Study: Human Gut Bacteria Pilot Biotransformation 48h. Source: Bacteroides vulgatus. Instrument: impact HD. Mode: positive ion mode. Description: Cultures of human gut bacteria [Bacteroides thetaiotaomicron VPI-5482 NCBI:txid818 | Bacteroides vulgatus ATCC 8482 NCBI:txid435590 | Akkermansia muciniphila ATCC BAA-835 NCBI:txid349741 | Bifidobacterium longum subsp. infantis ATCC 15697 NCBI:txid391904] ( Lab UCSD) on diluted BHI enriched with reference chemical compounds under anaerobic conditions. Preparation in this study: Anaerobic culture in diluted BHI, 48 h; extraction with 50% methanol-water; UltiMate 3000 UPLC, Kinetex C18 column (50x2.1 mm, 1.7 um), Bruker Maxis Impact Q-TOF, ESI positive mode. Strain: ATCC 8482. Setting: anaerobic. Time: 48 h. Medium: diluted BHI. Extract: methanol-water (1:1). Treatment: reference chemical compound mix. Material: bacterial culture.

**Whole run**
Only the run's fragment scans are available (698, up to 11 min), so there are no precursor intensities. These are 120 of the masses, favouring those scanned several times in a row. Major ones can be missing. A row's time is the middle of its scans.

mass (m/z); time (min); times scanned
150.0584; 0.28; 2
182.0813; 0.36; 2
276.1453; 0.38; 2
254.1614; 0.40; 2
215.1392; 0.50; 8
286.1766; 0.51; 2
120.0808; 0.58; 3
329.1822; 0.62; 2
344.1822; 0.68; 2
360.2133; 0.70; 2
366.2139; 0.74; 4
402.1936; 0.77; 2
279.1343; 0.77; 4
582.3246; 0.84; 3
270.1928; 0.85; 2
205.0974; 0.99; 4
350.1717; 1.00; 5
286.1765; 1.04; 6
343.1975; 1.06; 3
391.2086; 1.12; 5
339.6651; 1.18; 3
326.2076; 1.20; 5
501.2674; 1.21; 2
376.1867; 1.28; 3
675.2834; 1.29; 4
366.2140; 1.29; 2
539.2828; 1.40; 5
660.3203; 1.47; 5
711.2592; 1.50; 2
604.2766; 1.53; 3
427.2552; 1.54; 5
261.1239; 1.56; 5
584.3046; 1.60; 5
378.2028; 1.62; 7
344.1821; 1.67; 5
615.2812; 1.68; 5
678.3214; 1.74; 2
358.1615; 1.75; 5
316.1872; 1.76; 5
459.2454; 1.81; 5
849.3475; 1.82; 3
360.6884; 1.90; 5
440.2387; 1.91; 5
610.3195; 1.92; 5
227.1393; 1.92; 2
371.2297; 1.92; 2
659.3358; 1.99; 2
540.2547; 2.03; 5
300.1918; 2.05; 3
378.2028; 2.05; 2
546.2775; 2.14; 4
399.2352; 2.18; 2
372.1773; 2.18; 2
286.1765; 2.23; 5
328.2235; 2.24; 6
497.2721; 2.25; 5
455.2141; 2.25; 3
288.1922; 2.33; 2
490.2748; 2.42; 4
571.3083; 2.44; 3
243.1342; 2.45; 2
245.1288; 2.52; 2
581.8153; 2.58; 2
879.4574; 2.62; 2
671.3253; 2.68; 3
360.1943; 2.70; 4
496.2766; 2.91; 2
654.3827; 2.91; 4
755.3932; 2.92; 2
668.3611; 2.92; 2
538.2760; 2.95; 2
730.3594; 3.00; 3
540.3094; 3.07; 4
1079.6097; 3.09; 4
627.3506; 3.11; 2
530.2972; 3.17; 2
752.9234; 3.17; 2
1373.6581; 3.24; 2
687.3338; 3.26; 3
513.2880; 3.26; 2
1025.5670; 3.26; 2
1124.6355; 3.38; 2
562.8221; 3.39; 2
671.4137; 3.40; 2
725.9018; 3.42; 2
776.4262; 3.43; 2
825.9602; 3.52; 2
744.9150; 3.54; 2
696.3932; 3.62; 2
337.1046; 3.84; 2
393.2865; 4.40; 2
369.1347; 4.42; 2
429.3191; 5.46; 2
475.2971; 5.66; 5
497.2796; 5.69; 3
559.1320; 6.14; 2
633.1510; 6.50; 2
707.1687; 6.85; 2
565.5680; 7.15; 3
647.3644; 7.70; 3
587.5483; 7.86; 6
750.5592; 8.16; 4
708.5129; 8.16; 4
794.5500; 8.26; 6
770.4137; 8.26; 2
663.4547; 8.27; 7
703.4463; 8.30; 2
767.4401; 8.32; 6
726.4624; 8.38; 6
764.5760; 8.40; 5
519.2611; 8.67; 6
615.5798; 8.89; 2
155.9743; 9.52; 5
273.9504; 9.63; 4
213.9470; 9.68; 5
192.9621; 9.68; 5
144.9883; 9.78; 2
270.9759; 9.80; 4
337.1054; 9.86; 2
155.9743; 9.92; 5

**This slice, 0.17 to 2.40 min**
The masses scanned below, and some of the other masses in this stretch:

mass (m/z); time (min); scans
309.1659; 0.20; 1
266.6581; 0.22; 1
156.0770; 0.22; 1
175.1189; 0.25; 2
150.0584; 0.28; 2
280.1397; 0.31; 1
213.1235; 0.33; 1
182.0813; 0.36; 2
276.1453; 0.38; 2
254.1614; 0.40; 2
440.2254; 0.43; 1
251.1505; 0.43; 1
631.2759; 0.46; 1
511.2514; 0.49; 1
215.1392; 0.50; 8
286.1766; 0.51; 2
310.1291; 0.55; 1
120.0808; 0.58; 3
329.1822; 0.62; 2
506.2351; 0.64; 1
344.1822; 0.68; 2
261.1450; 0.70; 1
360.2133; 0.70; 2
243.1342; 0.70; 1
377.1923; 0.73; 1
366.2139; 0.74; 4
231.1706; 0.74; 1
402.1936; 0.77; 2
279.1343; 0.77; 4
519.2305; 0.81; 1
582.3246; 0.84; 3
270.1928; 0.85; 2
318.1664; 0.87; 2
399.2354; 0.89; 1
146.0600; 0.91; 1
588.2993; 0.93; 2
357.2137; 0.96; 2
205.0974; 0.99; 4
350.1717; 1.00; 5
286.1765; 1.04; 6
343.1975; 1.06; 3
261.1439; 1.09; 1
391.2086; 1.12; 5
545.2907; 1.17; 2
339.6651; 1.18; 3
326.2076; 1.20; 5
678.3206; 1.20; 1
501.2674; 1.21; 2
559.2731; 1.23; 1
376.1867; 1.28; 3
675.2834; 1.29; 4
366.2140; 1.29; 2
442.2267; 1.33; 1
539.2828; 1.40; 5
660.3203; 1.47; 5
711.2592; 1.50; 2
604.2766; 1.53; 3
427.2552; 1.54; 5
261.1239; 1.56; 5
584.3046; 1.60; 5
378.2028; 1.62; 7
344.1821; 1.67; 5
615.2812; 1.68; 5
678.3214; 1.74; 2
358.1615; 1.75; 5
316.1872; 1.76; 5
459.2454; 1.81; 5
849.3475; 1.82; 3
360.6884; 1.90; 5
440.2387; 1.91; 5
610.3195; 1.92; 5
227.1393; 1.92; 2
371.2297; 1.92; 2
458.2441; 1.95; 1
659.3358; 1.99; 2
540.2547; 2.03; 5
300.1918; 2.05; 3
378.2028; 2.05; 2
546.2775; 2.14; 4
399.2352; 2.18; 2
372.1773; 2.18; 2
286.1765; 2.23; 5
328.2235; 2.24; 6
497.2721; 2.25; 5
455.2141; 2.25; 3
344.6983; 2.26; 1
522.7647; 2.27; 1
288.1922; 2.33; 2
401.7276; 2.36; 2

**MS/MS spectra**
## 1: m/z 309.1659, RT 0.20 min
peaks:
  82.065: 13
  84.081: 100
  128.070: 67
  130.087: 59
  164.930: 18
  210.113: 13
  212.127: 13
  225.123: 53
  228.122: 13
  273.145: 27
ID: Formula C12H24N2O7, ion [M+H]+. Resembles fructosyl-lysine (NC(CCCCNCC(=O)C(O)C(O)C(O)CO)C(=O)O) but not peak for peak; possibly an isomer.
Annotated peaks:
- 82.065 C5H8N+
- 84.081 C5H10N+
- 128.070 C6H10NO2+
- 130.087 C6H12NO2+
- 210.113 C11H16NO3+
- 225.123 C11H17N2O3+
- 273.145 C12H21N2O5+ (loss of 2 H2O)

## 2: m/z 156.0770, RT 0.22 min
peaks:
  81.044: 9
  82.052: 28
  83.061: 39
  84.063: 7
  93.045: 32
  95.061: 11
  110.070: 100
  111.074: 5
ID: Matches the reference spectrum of histidine. Formula C6H9N3O2, ion [M+H]+, structure NC(Cc1cnc[nH]1)C(=O)O.
Annotated peaks:
- 83.061 C4H7N2+ from *Cc1cnc[nH]1
- 93.045 C5H5N2+ (loss of CH5NO2)
- 95.061 C5H7N2+ (loss of CH3NO2)
- 110.070 C5H8N3+ histidine immonium

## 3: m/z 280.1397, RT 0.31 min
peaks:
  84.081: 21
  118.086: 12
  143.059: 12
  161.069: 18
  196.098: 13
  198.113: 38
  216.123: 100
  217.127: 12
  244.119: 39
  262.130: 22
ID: Likely formula C11H21NO7 ([M+H]+, ion C11H22NO7+).
Annotated peaks:
- 84.081 C5H10N+
- 118.086 C5H12NO2+
- 198.113 C10H16NO3+
- 216.123 C10H18NO4+ (loss of CH2O2 + H2O)
- 244.119 C11H18NO5+ (loss of 2 H2O)
Candidates for C11H21NO7 [M+H]+, with the chance of each:
- CC(C)C(NCC(=O)C(O)C(O)C(O)CO)C(=O)O (22%)
- N-(1-Deoxy-1-fructosyl)valine, CC(C)C(NCC1(O)OC(CO)C(O)C1O)C(=O)O (20%)
- N-(1-deoxy-fructopyranos-1-yl)-valine betaine, CC(C)C(NCC1(O)OCC(O)C(O)C1O)C(=O)O (19%)
- CC(C)C(NC(C=O)C(O)C(O)C(O)CO)C(=O)O (8%)
- none of these (31%)

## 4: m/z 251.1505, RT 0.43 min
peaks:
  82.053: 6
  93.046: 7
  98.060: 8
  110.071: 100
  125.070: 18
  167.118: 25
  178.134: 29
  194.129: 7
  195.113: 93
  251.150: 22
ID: Likely formula C12H18N4O2 ([M+H]+, ion C12H19N4O2+). Likely class: Carboxylic acids and derivatives.
Annotated peaks:
- 98.060 C5H8NO+
- 110.071 C5H8N3+
- 125.070 C6H9N2O+
- 167.118 C9H15N2O+ (loss of C3H4N2O)
- 178.134 C10H16N3+ (loss of C2H3NO2)
- 194.129 C10H16N3O+ (loss of C2H3NO)
- 195.113 C10H15N2O2+ (loss of C2H4N2)
- 251.150 C12H19N4O2+ precursor
Candidates for C12H18N4O2 [M+H]+, with the chance of each:
- Cyclo(histidyl-leucyl), CC(C)CC1NC(=O)C(Cc2cnc[nH]2)NC1=O (37%)
- none of these (63%)

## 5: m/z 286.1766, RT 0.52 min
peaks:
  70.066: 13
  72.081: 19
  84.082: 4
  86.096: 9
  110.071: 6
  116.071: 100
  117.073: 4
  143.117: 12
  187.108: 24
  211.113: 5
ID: Likely formula C13H23N3O4 ([M+H]+, ion C13H24N3O4+).
Annotated peaks:
- 70.066 C4H8N+
- 72.081 C4H10N+
- 86.096 C5H12N+
- 110.071 C5H8N3+
- 116.071 C5H10NO2+
- 143.117 C7H15N2O+
- 187.108 C8H15N2O3+ (loss of C5H9NO)
Candidates for C13H23N3O4 [M+H]+, with the chance of each:
- Val-Ala-Pro, CC(NC(=O)C(N)C(C)C)C(=O)N1CCCC1C(=O)O (41%)
- none of these (59%)

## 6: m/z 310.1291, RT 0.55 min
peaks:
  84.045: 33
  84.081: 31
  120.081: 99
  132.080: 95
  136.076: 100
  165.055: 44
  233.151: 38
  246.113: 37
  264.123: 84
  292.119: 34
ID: Composition C15H20NO6+; not identified further.
Annotated peaks:
- 84.045 C4H6NO+
- 84.081 C5H10N+
- 120.081 C8H10N+
- 132.080 C9H10N+
- 136.076 C8H10NO+
- 165.055 C9H9O3+
- 246.113 C14H16NO3+ (loss of CH2O2 + H2O)
- 264.123 C14H18NO4+ (loss of CH2O2)
- 292.119 C15H18NO5+ (loss of H2O)
Candidates for C15H21NO7 [M+H-H2O]+, with the chance of each:
- O=CC(NC(Cc1ccccc1)C(=O)O)C(O)C(O)C(O)CO (27%)
- none of these (73%)

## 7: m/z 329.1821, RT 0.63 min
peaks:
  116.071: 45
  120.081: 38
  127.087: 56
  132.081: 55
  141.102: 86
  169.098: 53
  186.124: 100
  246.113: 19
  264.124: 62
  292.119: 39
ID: Likely formula C14H24N4O5 ([M+H]+, ion C14H25N4O5+).
Annotated peaks:
- 116.071 C5H10NO2+
- 120.081 C8H10N+
- 127.087 C6H11N2O+
- 132.081 C9H10N+
- 141.102 C7H13N2O+
- 169.098 C8H13N2O2+
- 186.124 C8H16N3O2+
Candidates for C14H24N4O5 [M+H]+, with the chance of each:
- Asn-Val-Pro, CC(C)C(NC(=O)C(N)CC(N)=O)C(=O)N1CCCC1C(=O)O (48%)
- none of these (52%)

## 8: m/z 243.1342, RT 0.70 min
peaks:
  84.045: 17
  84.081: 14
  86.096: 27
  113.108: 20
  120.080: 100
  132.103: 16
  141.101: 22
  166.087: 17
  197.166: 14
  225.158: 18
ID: Composition C11H19N2O4+; not identified further. A better scan would help confirm this.
Annotated peaks:
- 84.045 C4H6NO+
- 84.081 C5H10N+
- 86.096 C5H12N+
- 113.108 C6H13N2+
- 120.080 C8H10N+
- 166.087 C9H12NO2+ (loss of C2H7NO2)

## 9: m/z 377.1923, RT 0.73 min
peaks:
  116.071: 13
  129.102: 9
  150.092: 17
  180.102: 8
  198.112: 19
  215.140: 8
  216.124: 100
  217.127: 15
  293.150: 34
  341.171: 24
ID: Likely formula C16H28N2O8 ([M+H]+, ion C16H29N2O8+).
Annotated peaks:
- 116.071 C5H10NO2+
- 129.102 C6H13N2O+
- 150.092 C9H12NO+
- 180.102 C10H14NO2+
- 198.112 C10H16NO3+
- 216.124 C10H18NO4+
- 293.150 C15H21N2O4+
- 341.171 C16H25N2O6+ (loss of 2 H2O)
Candidates for C16H28N2O8 [M+H]+, with the chance of each:
- CC(C)C(NCC(=O)C(O)C(O)C(O)CO)C(=O)N1CCCC1C(=O)O (in silico) (14%)
- none of these (86%)

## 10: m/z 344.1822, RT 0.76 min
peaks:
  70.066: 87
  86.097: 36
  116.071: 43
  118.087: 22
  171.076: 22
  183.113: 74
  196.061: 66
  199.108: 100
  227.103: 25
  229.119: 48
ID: Likely formula C15H25N3O6 ([M+H]+, ion C15H26N3O6+).
Annotated peaks:
- 70.066 C4H8N+
- 86.097 C5H12N+
- 116.071 C5H10NO2+
- 118.087 C5H12NO2+
- 171.076 C7H11N2O3+
- 183.113 C9H15N2O2+
- 196.061 C9H10NO4+
- 199.108 C9H15N2O3+
- 227.103 C10H15N2O4+
- 229.119 C10H17N2O4+
Candidates for C15H25N3O6 [M+H]+, with the chance of each:
- Pro-Glu-Val, CC(C)C(NC(=O)C(CCC(=O)O)NC(=O)C1CCCN1)C(=O)O (20%)
- none of these (80%)

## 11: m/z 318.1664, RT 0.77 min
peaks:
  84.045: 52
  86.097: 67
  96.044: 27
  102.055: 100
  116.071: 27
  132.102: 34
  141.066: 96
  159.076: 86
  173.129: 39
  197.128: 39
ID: Likely formula C13H23N3O6 ([M+H]+, ion C13H24N3O6+). Likely class: Carboxylic acids and derivatives.
Annotated peaks:
- 84.045 C4H6NO+
- 86.097 C5H12N+
- 96.044 C5H6NO+
- 102.055 C4H8NO2+
- 116.071 C5H10NO2+
- 132.102 C6H14NO2+
- 141.066 C6H9N2O2+
- 159.076 C6H11N2O3+
- 173.129 C8H17N2O2+
- 197.128 C10H17N2O2+
Candidates for C13H23N3O6 [M+H]+, with the chance of each:
- Gly-Glu-Leu, CC(C)CC(NC(=O)C(CCC(=O)O)NC(=O)CN)C(=O)O (11%)
- Gly-Glu-Ile, CCC(C)C(NC(=O)C(CCC(=O)O)NC(=O)CN)C(=O)O (8%)
- none of these (81%)

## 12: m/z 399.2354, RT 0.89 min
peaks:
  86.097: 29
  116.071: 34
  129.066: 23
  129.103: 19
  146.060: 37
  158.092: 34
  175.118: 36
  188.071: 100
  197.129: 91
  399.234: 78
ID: Likely formula C17H30N6O5 ([M+H]+, ion C17H31N6O5+).
Annotated peaks:
- 86.097 C5H12N+
- 116.071 C5H10NO2+
- 129.066 C5H9N2O2+
- 129.103 C6H13N2O+
- 146.060 C9H8NO+
- 158.092 C6H12N3O2+
- 175.118 C6H15N4O2+
- 188.071 C11H10NO2+
- 197.129 C10H17N2O2+
- 399.234 C17H31N6O5+ precursor
Candidates for C17H30N6O5 [M+H]+, with the chance of each:
- CC(C)CC(NC(=O)C1CCC(=O)N1)C(=O)NC(CCCN=C(N)N)C(=O)O (8%)
- Pyroglutamylisoleucylarginine, CCC(C)C(NC(=O)C1CCC(=O)N1)C(=O)NC(CCCN=C(N)N)C(=O)O (4%)
- none of these (88%)

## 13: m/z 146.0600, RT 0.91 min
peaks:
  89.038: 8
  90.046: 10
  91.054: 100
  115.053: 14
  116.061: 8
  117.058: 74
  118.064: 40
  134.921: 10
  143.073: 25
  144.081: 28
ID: Composition C9H8NO+; not identified further. Possibly formed in the source.
Annotated peaks:
- 89.038 C7H5+ (loss of C2H3NO)
- 91.054 C7H7+ (loss of C2HNO)
- 117.058 C8H7N+•
- 118.064 C8H8N+ (loss of CO)

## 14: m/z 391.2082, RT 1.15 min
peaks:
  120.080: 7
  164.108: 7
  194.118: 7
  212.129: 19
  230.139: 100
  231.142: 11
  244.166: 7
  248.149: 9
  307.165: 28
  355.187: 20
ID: Likely formula C17H30N2O8 ([M+H]+, ion C17H31N2O8+).
Annotated peaks:
- 120.080 C8H10N+
- 164.108 C10H14NO+
- 194.118 C11H16NO2+
- 212.129 C11H18NO3+
- 230.139 C11H20NO4+
- 248.149 C11H22NO5+
- 307.165 C16H23N2O4+
- 355.187 C17H27N2O6+ (loss of 2 H2O)
Candidates for C17H30N2O8 [M+H]+, with the chance of each:
- CC(C)CC(NCC(=O)C(O)C(O)C(O)CO)C(=O)N1CCCC1C(=O)O (in silico) (17%)
- CCC(C)C(NCC(=O)C(O)C(O)C(O)CO)C(=O)N1CCCC1C(=O)O (in silico) (3%)
- none of these (80%)

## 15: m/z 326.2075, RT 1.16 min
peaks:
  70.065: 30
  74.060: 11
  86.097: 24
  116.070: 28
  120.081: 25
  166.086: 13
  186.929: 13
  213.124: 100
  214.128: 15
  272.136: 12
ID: Likely formula C16H27N3O4 ([M+H]+, ion C16H28N3O4+).
Annotated peaks:
- 70.065 C4H8N+
- 74.060 C3H8NO+
- 86.097 C5H12N+
- 116.070 C5H10NO2+
- 120.081 C8H10N+
- 166.086 C9H12NO2+
- 213.124 C10H17N2O3+
Candidates for C16H27N3O4 [M+H]+, with the chance of each:
- Leu-Pro-Pro, CC(C)CC(N)C(=O)N1CCCC1C(=O)N1CCCC1C(=O)O (49%)
- Ile-Pro-Pro, CCC(C)C(N)C(=O)N1CCCC1C(=O)N1CCCC1C(=O)O (32%)
- none of these (19%)

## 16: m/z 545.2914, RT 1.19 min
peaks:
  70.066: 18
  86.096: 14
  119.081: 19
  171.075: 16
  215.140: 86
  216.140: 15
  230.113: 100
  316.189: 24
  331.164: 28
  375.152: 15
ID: Tentative composition C23H41N6O9+. A better scan would help confirm this.
Annotated peaks:
- 70.066 C4H8N+
- 86.096 C5H12N+
- 119.081 C4H11N2O2+
- 171.075 C5H9N5O2+•
- 215.140 C10H19N2O3+
- 230.113 C9H16N3O4+
- 331.164 C15H25NO7+•

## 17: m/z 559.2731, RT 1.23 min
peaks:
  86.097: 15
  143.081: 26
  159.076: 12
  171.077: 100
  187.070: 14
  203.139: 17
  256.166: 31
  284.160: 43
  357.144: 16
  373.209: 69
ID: Likely formula C23H38N6O10 ([M+H]+, ion C23H39N6O10+).
Annotated peaks:
- 86.097 C5H12N+
- 143.081 C6H11N2O2+
- 159.076 C6H11N2O3+
- 171.077 C7H11N2O3+
- 187.070 C5H9N5O3+•
- 203.139 C9H19N2O3+
- 256.166 C12H22N3O3+
- 284.160 C13H22N3O4+
- 373.209 C16H29N4O6+

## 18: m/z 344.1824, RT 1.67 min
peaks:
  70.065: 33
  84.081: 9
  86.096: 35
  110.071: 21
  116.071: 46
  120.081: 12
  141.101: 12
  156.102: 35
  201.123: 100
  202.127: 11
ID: Tentatively Asp-Ile-Pro, CCC(C)C(NC(=O)C(N)CC(=O)O)C(=O)N1CCCC1C(=O)O or a related isomer (C15H25N3O6, [M+H]+).
Annotated peaks:
- 70.065 C4H8N+
- 84.081 C5H10N+
- 86.096 C5H12N+
- 110.071 C5H8N3+
- 116.071 C5H10NO2+
- 120.081 C8H10N+
- 156.102 C8H14NO2+
- 201.123 C9H17N2O3+
Candidates for C15H25N3O6 [M+H]+, with the chance of each:
- Asp-Ile-Pro, CCC(C)C(NC(=O)C(N)CC(=O)O)C(=O)N1CCCC1C(=O)O (38%)
- Asp-Leu-Pro, CC(C)CC(NC(=O)C(N)CC(=O)O)C(=O)N1CCCC1C(=O)O (4%)
- none of these (58%)

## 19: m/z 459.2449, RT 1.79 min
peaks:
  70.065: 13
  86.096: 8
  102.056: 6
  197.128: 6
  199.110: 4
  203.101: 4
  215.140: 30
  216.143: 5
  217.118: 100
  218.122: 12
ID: Composition C20H35N4O8+; not identified further.
Annotated peaks:
- 70.065 C4H8N+
- 86.096 C5H12N+
- 102.056 C4H8NO2+
- 197.128 C10H17N2O2+
- 215.140 C10H19N2O3+
- 217.118 C9H17N2O4+

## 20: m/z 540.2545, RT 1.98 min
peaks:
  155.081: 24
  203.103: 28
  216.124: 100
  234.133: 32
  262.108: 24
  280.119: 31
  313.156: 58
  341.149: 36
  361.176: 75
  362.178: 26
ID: Likely formula C25H37N3O10 ([M+H]+, ion C25H38N3O10+).
Annotated peaks:
- 155.081 C7H11N2O2+
- 203.103 C8H15N2O4+
- 216.124 C10H18NO4+
- 234.133 C10H20NO5+
- 262.108 C14H16NO4+
- 280.119 C14H18NO5+
- 361.176 C19H25N2O5+
Candidates for C25H37N3O10 [M+H]+, with the chance of each:
- CC(C)C(NCC(=O)C(O)C(O)C(O)CO)C(=O)NC(Cc1ccc(O)cc1)C(=O)N1CCCC1C(=O)O (in silico) (17%)
- CC(C)C(NC(=O)C(Cc1ccc(O)cc1)NCC(=O)C(O)C(O)C(O)CO)C(=O)N1CCCC1C(=O)O (in silico) (4%)
- none of these (79%)

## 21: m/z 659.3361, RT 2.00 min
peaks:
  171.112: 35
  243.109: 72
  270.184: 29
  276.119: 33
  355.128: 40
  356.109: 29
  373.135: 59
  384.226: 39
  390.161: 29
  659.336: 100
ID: Likely formula C27H46N8O11 ([M+H]+, ion C27H47N8O11+).
Annotated peaks:
- 171.112 C8H15N2O2+
- 243.109 C9H15N4O4+
- 270.184 C16H22N4+•
- 276.119 C10H18N3O6+
- 356.109 C14H18N3O8+
- 373.135 C14H21N4O8+
- 384.226 C19H32N2O6+•
- 659.336 C27H47N8O11+ precursor
Candidates for C27H46N8O11 [M+H]+, with the chance of each:
- CCC(C)C(N)C(=O)NCC(=O)NC(C(=O)NC(CC(N)=O)C(=O)NC(CCC(N)=O)C(=O)NC(CCC(=O)O)C(=O)O)C(C)C (in silico) (16%)
- none of these (84%)

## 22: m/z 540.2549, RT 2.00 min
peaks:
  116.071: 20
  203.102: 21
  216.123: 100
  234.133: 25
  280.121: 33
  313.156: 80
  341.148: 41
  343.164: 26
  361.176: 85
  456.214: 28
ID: Likely formula C25H37N3O10 ([M+H]+, ion C25H38N3O10+).
Annotated peaks:
- 116.071 C5H10NO2+
- 203.102 C8H15N2O4+
- 216.123 C10H18NO4+
- 234.133 C10H20NO5+
- 280.121 C17H16N2O2+•
- 343.164 C19H23N2O4+
- 361.176 C19H25N2O5+
- 456.214 C24H30N3O6+
Candidates for C25H37N3O10 [M+H]+, with the chance of each:
- CC(C)C(NCC(=O)C(O)C(O)C(O)CO)C(=O)NC(Cc1ccc(O)cc1)C(=O)N1CCCC1C(=O)O (in silico) (17%)
- CC(C)C(NC(=O)C(Cc1ccc(O)cc1)NCC(=O)C(O)C(O)C(O)CO)C(=O)N1CCCC1C(=O)O (in silico) (4%)
- none of these (79%)

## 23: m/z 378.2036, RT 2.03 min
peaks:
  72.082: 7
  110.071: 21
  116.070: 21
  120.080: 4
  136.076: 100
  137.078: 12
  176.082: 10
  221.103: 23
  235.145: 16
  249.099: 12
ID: Tentatively Tyr-Val-Pro, CC(C)C(NC(=O)C(N)Cc1ccc(O)cc1)C(=O)N1CCCC1C(=O)O or a related isomer (C19H27N3O5, [M+H]+).
Annotated peaks:
- 110.071 C5H8N3+
- 116.070 C5H10NO2+
- 136.076 C8H10NO+
- 176.082 C9H10N3O+
- 235.145 C13H19N2O2+
- 249.099 C13H15NO4+•

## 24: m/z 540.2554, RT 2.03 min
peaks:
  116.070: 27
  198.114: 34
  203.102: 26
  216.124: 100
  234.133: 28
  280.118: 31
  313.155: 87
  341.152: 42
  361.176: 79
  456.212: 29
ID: Likely formula C25H37N3O10 ([M+H]+, ion C25H38N3O10+).
Annotated peaks:
- 116.070 C5H10NO2+
- 203.102 C8H15N2O4+
- 216.124 C10H18NO4+
- 234.133 C10H20NO5+
- 280.118 C14H18NO5+
- 313.155 C18H21N2O3+
- 361.176 C19H25N2O5+
- 456.212 C24H30N3O6+
Candidates for C25H37N3O10 [M+H]+, with the chance of each:
- CC(C)C(NCC(=O)C(O)C(O)C(O)CO)C(=O)NC(Cc1ccc(O)cc1)C(=O)N1CCCC1C(=O)O (in silico) (17%)
- CC(C)C(NC(=O)C(Cc1ccc(O)cc1)NCC(=O)C(O)C(O)C(O)CO)C(=O)N1CCCC1C(=O)O (in silico) (4%)
- none of these (79%)

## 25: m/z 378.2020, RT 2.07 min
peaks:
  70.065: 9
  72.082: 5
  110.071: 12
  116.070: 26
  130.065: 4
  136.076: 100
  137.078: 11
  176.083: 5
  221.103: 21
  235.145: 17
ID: [M+H]+ of C19H27N3O5; probably Tyr-Val-Pro, CC(C)C(NC(=O)C(N)Cc1ccc(O)cc1)C(=O)N1CCCC1C(=O)O or a near isomer.
Annotated peaks:
- 70.065 C4H8N+
- 72.082 C4H10N+
- 110.071 C5H8N3+
- 116.070 C5H10NO2+
- 130.065 C9H8N+
- 136.076 C8H10NO+
- 235.145 C13H19N2O2+

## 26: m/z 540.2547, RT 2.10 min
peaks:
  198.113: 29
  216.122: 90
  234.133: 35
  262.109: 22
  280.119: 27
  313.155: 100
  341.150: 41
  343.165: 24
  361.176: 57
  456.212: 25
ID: Likely formula C25H37N3O10 ([M+H]+, ion C25H38N3O10+).
Annotated peaks:
- 198.113 C10H16NO3+
- 216.122 C10H18NO4+
- 234.133 C10H20NO5+
- 262.109 C17H14N2O+•
- 280.119 C14H18NO5+
- 313.155 C18H21N2O3+
- 343.165 C19H23N2O4+
- 361.176 C19H25N2O5+
- 456.212 C24H30N3O6+
Candidates for C25H37N3O10 [M+H]+, with the chance of each:
- CC(C)C(NCC(=O)C(O)C(O)C(O)CO)C(=O)NC(Cc1ccc(O)cc1)C(=O)N1CCCC1C(=O)O (in silico) (17%)
- CC(C)C(NC(=O)C(Cc1ccc(O)cc1)NCC(=O)C(O)C(O)C(O)CO)C(=O)N1CCCC1C(=O)O (in silico) (4%)
- none of these (79%)

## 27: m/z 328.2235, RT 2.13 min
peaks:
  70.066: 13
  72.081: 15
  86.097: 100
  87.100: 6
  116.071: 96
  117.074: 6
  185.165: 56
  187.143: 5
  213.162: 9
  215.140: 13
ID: Likely formula C16H29N3O4 ([M+H]+, ion C16H30N3O4+).
Annotated peaks:
- 72.081 C4H10N+
- 86.097 C5H12N+
- 116.071 C5H10NO2+
- 185.165 C10H21N2O+
- 187.143 C9H19N2O2+
- 215.140 C10H19N2O3+
Candidates for C16H29N3O4 [M+H]+, with the chance of each:
- Ile-Val-Pro, CCC(C)C(N)C(=O)NC(C(=O)N1CCCC1C(=O)O)C(C)C (10%)
- Val-Ile-Pro, CCC(C)C(NC(=O)C(N)C(C)C)C(=O)N1CCCC1C(=O)O (8%)
- Leu-Val-Pro, CC(C)CC(N)C(=O)NC(C(=O)N1CCCC1C(=O)O)C(C)C (6%)
- Val-Leu-Pro, CC(C)CC(NC(=O)C(N)C(C)C)C(=O)N1CCCC1C(=O)O (4%)
- none of these (72%)

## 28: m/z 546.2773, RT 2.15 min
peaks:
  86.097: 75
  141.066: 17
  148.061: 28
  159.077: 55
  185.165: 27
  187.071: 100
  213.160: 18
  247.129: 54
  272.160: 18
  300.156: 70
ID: Likely formula C23H39N5O10 ([M+H]+, ion C23H40N5O10+).
Annotated peaks:
- 86.097 C5H12N+
- 141.066 C6H9N2O2+
- 159.077 C6H11N2O3+
- 185.165 C10H21N2O+
- 187.071 C7H11N2O4+
- 213.160 C11H21N2O2+
- 247.129 C10H19N2O5+
- 272.160 C12H22N3O4+
- 300.156 C13H22N3O5+

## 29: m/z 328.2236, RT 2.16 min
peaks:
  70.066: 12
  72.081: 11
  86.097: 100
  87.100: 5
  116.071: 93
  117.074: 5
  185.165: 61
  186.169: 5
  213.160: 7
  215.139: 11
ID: Likely formula C16H29N3O4 ([M+H]+, ion C16H30N3O4+).
Annotated peaks:
- 70.066 C4H8N+
- 72.081 C4H10N+
- 86.097 C5H12N+
- 116.071 C5H10NO2+
- 185.165 C10H21N2O+
- 213.160 C11H21N2O2+
- 215.139 C10H19N2O3+
Candidates for C16H29N3O4 [M+H]+, with the chance of each:
- Ile-Val-Pro, CCC(C)C(N)C(=O)NC(C(=O)N1CCCC1C(=O)O)C(C)C (10%)
- Val-Ile-Pro, CCC(C)C(NC(=O)C(N)C(C)C)C(=O)N1CCCC1C(=O)O (8%)
- Leu-Val-Pro, CC(C)CC(N)C(=O)NC(C(=O)N1CCCC1C(=O)O)C(C)C (6%)
- Val-Leu-Pro, CC(C)CC(NC(=O)C(N)C(C)C)C(=O)N1CCCC1C(=O)O (4%)
- none of these (72%)

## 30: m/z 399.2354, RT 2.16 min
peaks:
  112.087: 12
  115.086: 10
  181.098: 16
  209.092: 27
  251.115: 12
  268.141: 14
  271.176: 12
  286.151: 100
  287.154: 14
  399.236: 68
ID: Likely formula C17H30N6O5 ([M+H]+, ion C17H31N6O5+).
Annotated peaks:
- 112.087 C5H10N3+
- 115.086 C5H11N2O+
- 181.098 C9H13N2O2+
- 209.092 C10H13N2O3+
- 251.115 C11H15N4O3+
- 268.141 C11H18N5O3+
- 271.176 C12H23N4O3+
- 286.151 C11H20N5O4+
- 399.236 C17H31N6O5+ precursor

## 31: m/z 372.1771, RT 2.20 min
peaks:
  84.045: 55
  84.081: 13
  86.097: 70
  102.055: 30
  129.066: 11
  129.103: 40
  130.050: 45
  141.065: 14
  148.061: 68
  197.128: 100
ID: Likely formula C16H25N3O7 ([M+H]+, ion C16H26N3O7+). Likely class: Polypeptides.
Annotated peaks:
- 84.045 C4H6NO+
- 84.081 C5H10N+
- 86.097 C5H12N+
- 102.055 C4H8NO2+
- 129.066 C5H9N2O2+
- 129.103 C6H13N2O+
- 130.050 C5H8NO3+
- 141.065 C6H9N2O2+
- 148.061 C5H10NO4+
- 197.128 C10H17N2O2+
Candidates, with the chance of each:
- CC(C)CC(NC(=O)C1CCC(=O)N1)C(=O)NC(CCC(=O)O)C(=O)O as [M+H]+ (in silico) (15%)
- Glu-Leu-Glu, CC(C)CC(NC(=O)C(N)CCC(=O)O)C(=O)NC(CCC(=O)O)C(=O)O as [M+H-H2O]+ (10%)
- none of these (75%)

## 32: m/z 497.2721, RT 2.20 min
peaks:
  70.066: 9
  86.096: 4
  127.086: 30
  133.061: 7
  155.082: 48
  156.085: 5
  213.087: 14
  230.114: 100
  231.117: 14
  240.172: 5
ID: Tentatively CCC(C)C(NC(=O)C1CCCN1C(=O)CN)C(=O)N1CCCC1C(=O)NC(CC(N)=O)C(=O)O or a related isomer (C22H36N6O7, [M+H]+).
Annotated peaks:
- 70.066 C4H8N+
- 86.096 C5H12N+
- 127.086 C6H11N2O+
- 133.061 C4H9N2O3+
- 155.082 C7H11N2O2+
- 213.087 C9H13N2O4+
- 230.114 C9H16N3O4+

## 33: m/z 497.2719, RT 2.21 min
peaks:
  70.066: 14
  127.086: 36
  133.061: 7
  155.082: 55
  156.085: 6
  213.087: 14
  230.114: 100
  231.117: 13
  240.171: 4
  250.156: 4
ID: Tentatively CCC(C)C(NC(=O)C1CCCN1C(=O)CN)C(=O)N1CCCC1C(=O)NC(CC(N)=O)C(=O)O or a related isomer (C22H36N6O7, [M+H]+).
Annotated peaks:
- 70.066 C4H8N+
- 127.086 C6H11N2O+
- 133.061 C4H9N2O3+
- 155.082 C7H11N2O2+
- 213.087 C9H13N2O4+
- 230.114 C9H16N3O4+

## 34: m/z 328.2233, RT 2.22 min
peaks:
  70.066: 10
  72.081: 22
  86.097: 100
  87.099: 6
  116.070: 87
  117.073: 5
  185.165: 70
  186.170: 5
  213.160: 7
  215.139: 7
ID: Likely formula C16H29N3O4 ([M+H]+, ion C16H30N3O4+).
Annotated peaks:
- 70.066 C4H8N+
- 72.081 C4H10N+
- 86.097 C5H12N+
- 116.070 C5H10NO2+
- 185.165 C10H21N2O+
- 213.160 C11H21N2O2+
- 215.139 C10H19N2O3+
Candidates for C16H29N3O4 [M+H]+, with the chance of each:
- Ile-Val-Pro, CCC(C)C(N)C(=O)NC(C(=O)N1CCCC1C(=O)O)C(C)C (10%)
- Val-Ile-Pro, CCC(C)C(NC(=O)C(N)C(C)C)C(=O)N1CCCC1C(=O)O (8%)
- Leu-Val-Pro, CC(C)CC(N)C(=O)NC(C(=O)N1CCCC1C(=O)O)C(C)C (6%)
- Val-Leu-Pro, CC(C)CC(NC(=O)C(N)C(C)C)C(=O)N1CCCC1C(=O)O (4%)
- none of these (72%)

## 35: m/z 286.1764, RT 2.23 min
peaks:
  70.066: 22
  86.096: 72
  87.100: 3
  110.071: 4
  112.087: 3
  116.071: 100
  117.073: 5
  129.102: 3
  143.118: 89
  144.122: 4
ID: Level 3: related to the [M+H]+ ion of Valylproline, CC(C)C(N)C(=O)N1CCCC1C(=O)O, with +C3H5NO (+71.0371 Da). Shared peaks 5, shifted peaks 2. That gives C13H23N3O4 ([M+H]+). Treat the relationship as a lead only.
Annotated peaks:
- 70.066 C4H8N+
- 86.096 C5H12N+
- 116.071 C5H10NO2+
- 129.102 C6H13N2O+
- 143.118 C7H15N2O+

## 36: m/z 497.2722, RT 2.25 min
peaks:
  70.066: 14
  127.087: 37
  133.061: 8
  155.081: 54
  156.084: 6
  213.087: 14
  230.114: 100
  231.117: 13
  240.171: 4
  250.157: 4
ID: Tentatively CCC(C)C(NC(=O)C1CCCN1C(=O)CN)C(=O)N1CCCC1C(=O)NC(CC(N)=O)C(=O)O or a related isomer (C22H36N6O7, [M+H]+).
Annotated peaks:
- 70.066 C4H8N+
- 127.087 C6H11N2O+
- 133.061 C4H9N2O3+
- 155.081 C7H11N2O2+
- 213.087 C9H13N2O4+
- 230.114 C9H16N3O4+
- 240.171 C12H22N3O2+

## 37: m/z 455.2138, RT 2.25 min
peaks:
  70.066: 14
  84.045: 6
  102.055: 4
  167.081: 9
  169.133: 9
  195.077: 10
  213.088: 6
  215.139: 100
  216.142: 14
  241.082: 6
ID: Likely formula C20H30N4O8 ([M+H]+, ion C20H31N4O8+).
Annotated peaks:
- 70.066 C4H8N+
- 84.045 C4H6NO+
- 102.055 C4H8NO2+
- 167.081 C8H11N2O2+
- 169.133 C9H17N2O+
- 195.077 C9H11N2O3+
- 213.088 C9H13N2O4+
- 215.139 C10H19N2O3+
- 241.082 C10H13N2O5+
Candidates for C20H30N4O8 [M+H]+, with the chance of each:
- CC(C)C(NC(=O)C1CCCN1C(=O)C(CCC(=O)O)NC(=O)C1CCC(=O)N1)C(=O)O (in silico) (22%)
- none of these (78%)

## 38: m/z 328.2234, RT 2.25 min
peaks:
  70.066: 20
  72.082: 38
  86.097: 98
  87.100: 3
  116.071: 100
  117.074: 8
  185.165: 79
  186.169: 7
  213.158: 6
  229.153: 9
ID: Likely formula C16H29N3O4 ([M+H]+, ion C16H30N3O4+). Likely class: Carboxylic acids and derivatives.
Annotated peaks:
- 70.066 C4H8N+
- 72.082 C4H10N+
- 86.097 C5H12N+
- 116.071 C5H10NO2+
- 185.165 C10H21N2O+
Candidates for C16H29N3O4 [M+H]+, with the chance of each:
- Ile-Val-Pro, CCC(C)C(N)C(=O)NC(C(=O)N1CCCC1C(=O)O)C(C)C (10%)
- Val-Ile-Pro, CCC(C)C(NC(=O)C(N)C(C)C)C(=O)N1CCCC1C(=O)O (8%)
- Leu-Val-Pro, CC(C)CC(N)C(=O)NC(C(=O)N1CCCC1C(=O)O)C(C)C (6%)
- Val-Leu-Pro, CC(C)CC(NC(=O)C(N)C(C)C)C(=O)N1CCCC1C(=O)O (4%)
- none of these (72%)

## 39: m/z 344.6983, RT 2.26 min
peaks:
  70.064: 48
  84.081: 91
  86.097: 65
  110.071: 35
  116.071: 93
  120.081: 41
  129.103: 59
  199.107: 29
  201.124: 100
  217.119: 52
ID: Fragments with one fitting formula: 129.103 C6H13N2O+, 120.081 C8H10N+, 116.071 C5H10NO2+, 110.071 C5H8N3+, 86.097 C5H12N+, 84.081 C5H10N+. Commonly read as 120.081 (phenylalanine immonium), 110.071 (histidine immonium), 86.097 (leucine or isoleucine immonium), though other structures fit.

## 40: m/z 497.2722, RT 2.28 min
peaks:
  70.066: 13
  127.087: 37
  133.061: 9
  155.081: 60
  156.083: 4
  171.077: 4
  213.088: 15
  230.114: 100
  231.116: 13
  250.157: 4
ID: Tentatively CCC(C)C(NC(=O)C1CCCN1C(=O)CN)C(=O)N1CCCC1C(=O)NC(CC(N)=O)C(=O)O or a related isomer (C22H36N6O7, [M+H]+).
Annotated peaks:
- 70.066 C4H8N+
- 127.087 C6H11N2O+
- 133.061 C4H9N2O3+
- 155.081 C7H11N2O2+
- 213.088 C10H9N6+
- 230.114 C9H16N3O4+

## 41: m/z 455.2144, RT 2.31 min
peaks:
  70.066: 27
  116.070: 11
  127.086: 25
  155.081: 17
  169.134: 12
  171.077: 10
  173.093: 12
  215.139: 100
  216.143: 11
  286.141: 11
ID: Tentative composition C20H31N4O8+.
Annotated peaks:
- 70.066 C4H8N+
- 116.070 C5H10NO2+
- 127.086 C6H11N2O+
- 155.081 C7H11N2O2+
- 169.134 C9H17N2O+
- 171.077 C7H11N2O3+
- 215.139 C10H19N2O3+
- 286.141 C14H22O6+•
Candidates for C20H30N4O8 [M+H]+, with the chance of each:
- CC(C)C(NC(=O)C1CCCN1C(=O)C(CCC(=O)O)NC(=O)C1CCC(=O)N1)C(=O)O (in silico) (11%)
- none of these (89%)

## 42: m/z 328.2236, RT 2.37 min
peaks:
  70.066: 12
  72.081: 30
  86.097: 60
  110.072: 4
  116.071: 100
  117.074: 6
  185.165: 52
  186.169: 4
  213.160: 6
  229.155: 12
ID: Likely formula C16H29N3O4 ([M+H]+, ion C16H30N3O4+). Likely class: Carboxylic acids and derivatives.
Annotated peaks:
- 70.066 C4H8N+
- 72.081 C4H10N+
- 86.097 C5H12N+
- 110.072 C5H8N3+
- 116.071 C5H10NO2+
- 185.165 C10H21N2O+
- 213.160 C11H21N2O2+
- 229.155 C11H21N2O3+ (loss of C5H9NO)
Candidates for C16H29N3O4 [M+H]+, with the chance of each:
- Ile-Val-Pro, CCC(C)C(N)C(=O)NC(C(=O)N1CCCC1C(=O)O)C(C)C (10%)
- Val-Ile-Pro, CCC(C)C(NC(=O)C(N)C(C)C)C(=O)N1CCCC1C(=O)O (8%)
- Leu-Val-Pro, CC(C)CC(N)C(=O)NC(C(=O)N1CCCC1C(=O)O)C(C)C (6%)
- Val-Leu-Pro, CC(C)CC(NC(=O)C(N)C(C)C)C(=O)N1CCCC1C(=O)O (4%)
- none of these (72%)

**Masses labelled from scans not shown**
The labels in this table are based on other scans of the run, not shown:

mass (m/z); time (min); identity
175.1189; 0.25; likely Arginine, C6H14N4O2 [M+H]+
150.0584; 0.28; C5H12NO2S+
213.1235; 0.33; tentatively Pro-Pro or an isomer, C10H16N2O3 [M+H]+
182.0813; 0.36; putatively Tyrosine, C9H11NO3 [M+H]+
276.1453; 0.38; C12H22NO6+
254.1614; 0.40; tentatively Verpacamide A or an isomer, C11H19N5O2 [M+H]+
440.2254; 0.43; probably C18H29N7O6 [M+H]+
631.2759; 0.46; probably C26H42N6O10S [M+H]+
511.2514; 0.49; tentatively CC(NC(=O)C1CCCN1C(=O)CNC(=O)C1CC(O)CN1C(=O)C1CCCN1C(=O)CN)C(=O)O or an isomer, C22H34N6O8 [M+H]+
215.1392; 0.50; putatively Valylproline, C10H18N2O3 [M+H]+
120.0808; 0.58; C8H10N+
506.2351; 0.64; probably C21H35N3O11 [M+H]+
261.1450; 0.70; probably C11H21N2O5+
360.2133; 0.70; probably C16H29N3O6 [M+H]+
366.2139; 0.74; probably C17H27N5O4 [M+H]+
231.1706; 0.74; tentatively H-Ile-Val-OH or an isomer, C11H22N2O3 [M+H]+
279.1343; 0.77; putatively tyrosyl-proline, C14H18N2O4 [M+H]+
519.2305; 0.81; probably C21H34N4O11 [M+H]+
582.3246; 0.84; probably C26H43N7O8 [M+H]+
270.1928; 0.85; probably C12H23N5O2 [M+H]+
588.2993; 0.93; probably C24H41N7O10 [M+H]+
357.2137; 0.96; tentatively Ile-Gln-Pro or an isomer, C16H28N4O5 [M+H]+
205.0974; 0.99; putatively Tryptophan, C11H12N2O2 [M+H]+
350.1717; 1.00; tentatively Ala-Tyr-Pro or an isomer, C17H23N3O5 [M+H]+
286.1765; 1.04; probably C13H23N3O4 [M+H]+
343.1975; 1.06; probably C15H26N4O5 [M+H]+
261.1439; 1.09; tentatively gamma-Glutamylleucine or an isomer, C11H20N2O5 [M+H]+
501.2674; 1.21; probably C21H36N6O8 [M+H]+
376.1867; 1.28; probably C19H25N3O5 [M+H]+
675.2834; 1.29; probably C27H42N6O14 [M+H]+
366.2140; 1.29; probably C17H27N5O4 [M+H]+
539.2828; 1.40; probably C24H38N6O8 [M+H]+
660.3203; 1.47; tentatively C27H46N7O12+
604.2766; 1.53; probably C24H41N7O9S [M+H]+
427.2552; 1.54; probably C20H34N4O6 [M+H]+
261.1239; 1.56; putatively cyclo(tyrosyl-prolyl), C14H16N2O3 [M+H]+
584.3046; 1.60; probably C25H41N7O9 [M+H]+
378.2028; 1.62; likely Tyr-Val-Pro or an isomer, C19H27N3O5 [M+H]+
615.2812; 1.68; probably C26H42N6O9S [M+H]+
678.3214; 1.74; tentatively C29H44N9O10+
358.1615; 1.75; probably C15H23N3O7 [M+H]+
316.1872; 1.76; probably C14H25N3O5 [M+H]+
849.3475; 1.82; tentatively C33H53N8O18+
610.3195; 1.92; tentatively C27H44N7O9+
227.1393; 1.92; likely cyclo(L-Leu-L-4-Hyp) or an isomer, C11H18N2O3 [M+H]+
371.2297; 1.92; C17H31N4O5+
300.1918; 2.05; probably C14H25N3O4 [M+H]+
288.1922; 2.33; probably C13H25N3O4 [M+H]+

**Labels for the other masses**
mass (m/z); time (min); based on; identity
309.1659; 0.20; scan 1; tentatively fructosyl-lysine or an isomer, C12H24N2O7 [M+H]+
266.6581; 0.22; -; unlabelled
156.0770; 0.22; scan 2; putatively histidine, C6H9N3O2 [M+H]+
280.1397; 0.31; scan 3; probably C11H21NO7 [M+H]+
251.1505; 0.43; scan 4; probably C12H18N4O2 [M+H]+
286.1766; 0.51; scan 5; probably C13H23N3O4 [M+H]+
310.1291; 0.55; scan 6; C15H20NO6+
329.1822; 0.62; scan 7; probably C14H24N4O5 [M+H]+
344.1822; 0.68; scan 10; probably C15H25N3O6 [M+H]+
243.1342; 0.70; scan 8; probably C11H19N2O4+
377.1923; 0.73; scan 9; probably C16H28N2O8 [M+H]+
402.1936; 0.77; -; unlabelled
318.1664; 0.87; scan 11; probably C13H23N3O6 [M+H]+
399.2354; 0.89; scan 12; probably C17H30N6O5 [M+H]+
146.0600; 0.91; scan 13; C9H8NO+
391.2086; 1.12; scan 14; probably C17H30N2O8 [M+H]+
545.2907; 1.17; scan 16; tentatively C23H41N6O9+
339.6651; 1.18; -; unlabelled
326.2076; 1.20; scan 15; probably C16H27N3O4 [M+H]+
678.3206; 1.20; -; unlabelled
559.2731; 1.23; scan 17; probably C23H38N6O10 [M+H]+
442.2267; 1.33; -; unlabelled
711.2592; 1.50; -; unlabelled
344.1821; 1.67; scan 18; tentatively Asp-Ile-Pro or an isomer, C15H25N3O6 [M+H]+
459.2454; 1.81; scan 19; C20H35N4O8+
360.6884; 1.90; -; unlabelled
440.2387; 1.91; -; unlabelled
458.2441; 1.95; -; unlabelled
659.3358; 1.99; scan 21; probably C27H46N8O11 [M+H]+
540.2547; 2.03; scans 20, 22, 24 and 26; probably C25H37N3O10 [M+H]+
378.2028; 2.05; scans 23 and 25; likely Tyr-Val-Pro or an isomer, C19H27N3O5 [M+H]+
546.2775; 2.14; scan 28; probably C23H39N5O10 [M+H]+
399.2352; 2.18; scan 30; probably C17H30N6O5 [M+H]+
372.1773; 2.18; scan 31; probably C16H25N3O7 [M+H]+
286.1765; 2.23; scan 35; probably C13H23N3O4 [M+H]+
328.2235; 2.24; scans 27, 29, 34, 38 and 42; probably C16H29N3O4 [M+H]+
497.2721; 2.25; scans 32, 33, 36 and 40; tentatively CCC(C)C(NC(=O)C1CCCN1C(=O)CN)C(=O)N1CCCC1C(=O)NC(CC(N)=O)C(=O)O or an isomer, C22H36N6O7 [M+H]+
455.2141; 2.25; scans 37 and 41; probably C20H30N4O8 [M+H]+
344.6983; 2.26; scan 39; unlabelled
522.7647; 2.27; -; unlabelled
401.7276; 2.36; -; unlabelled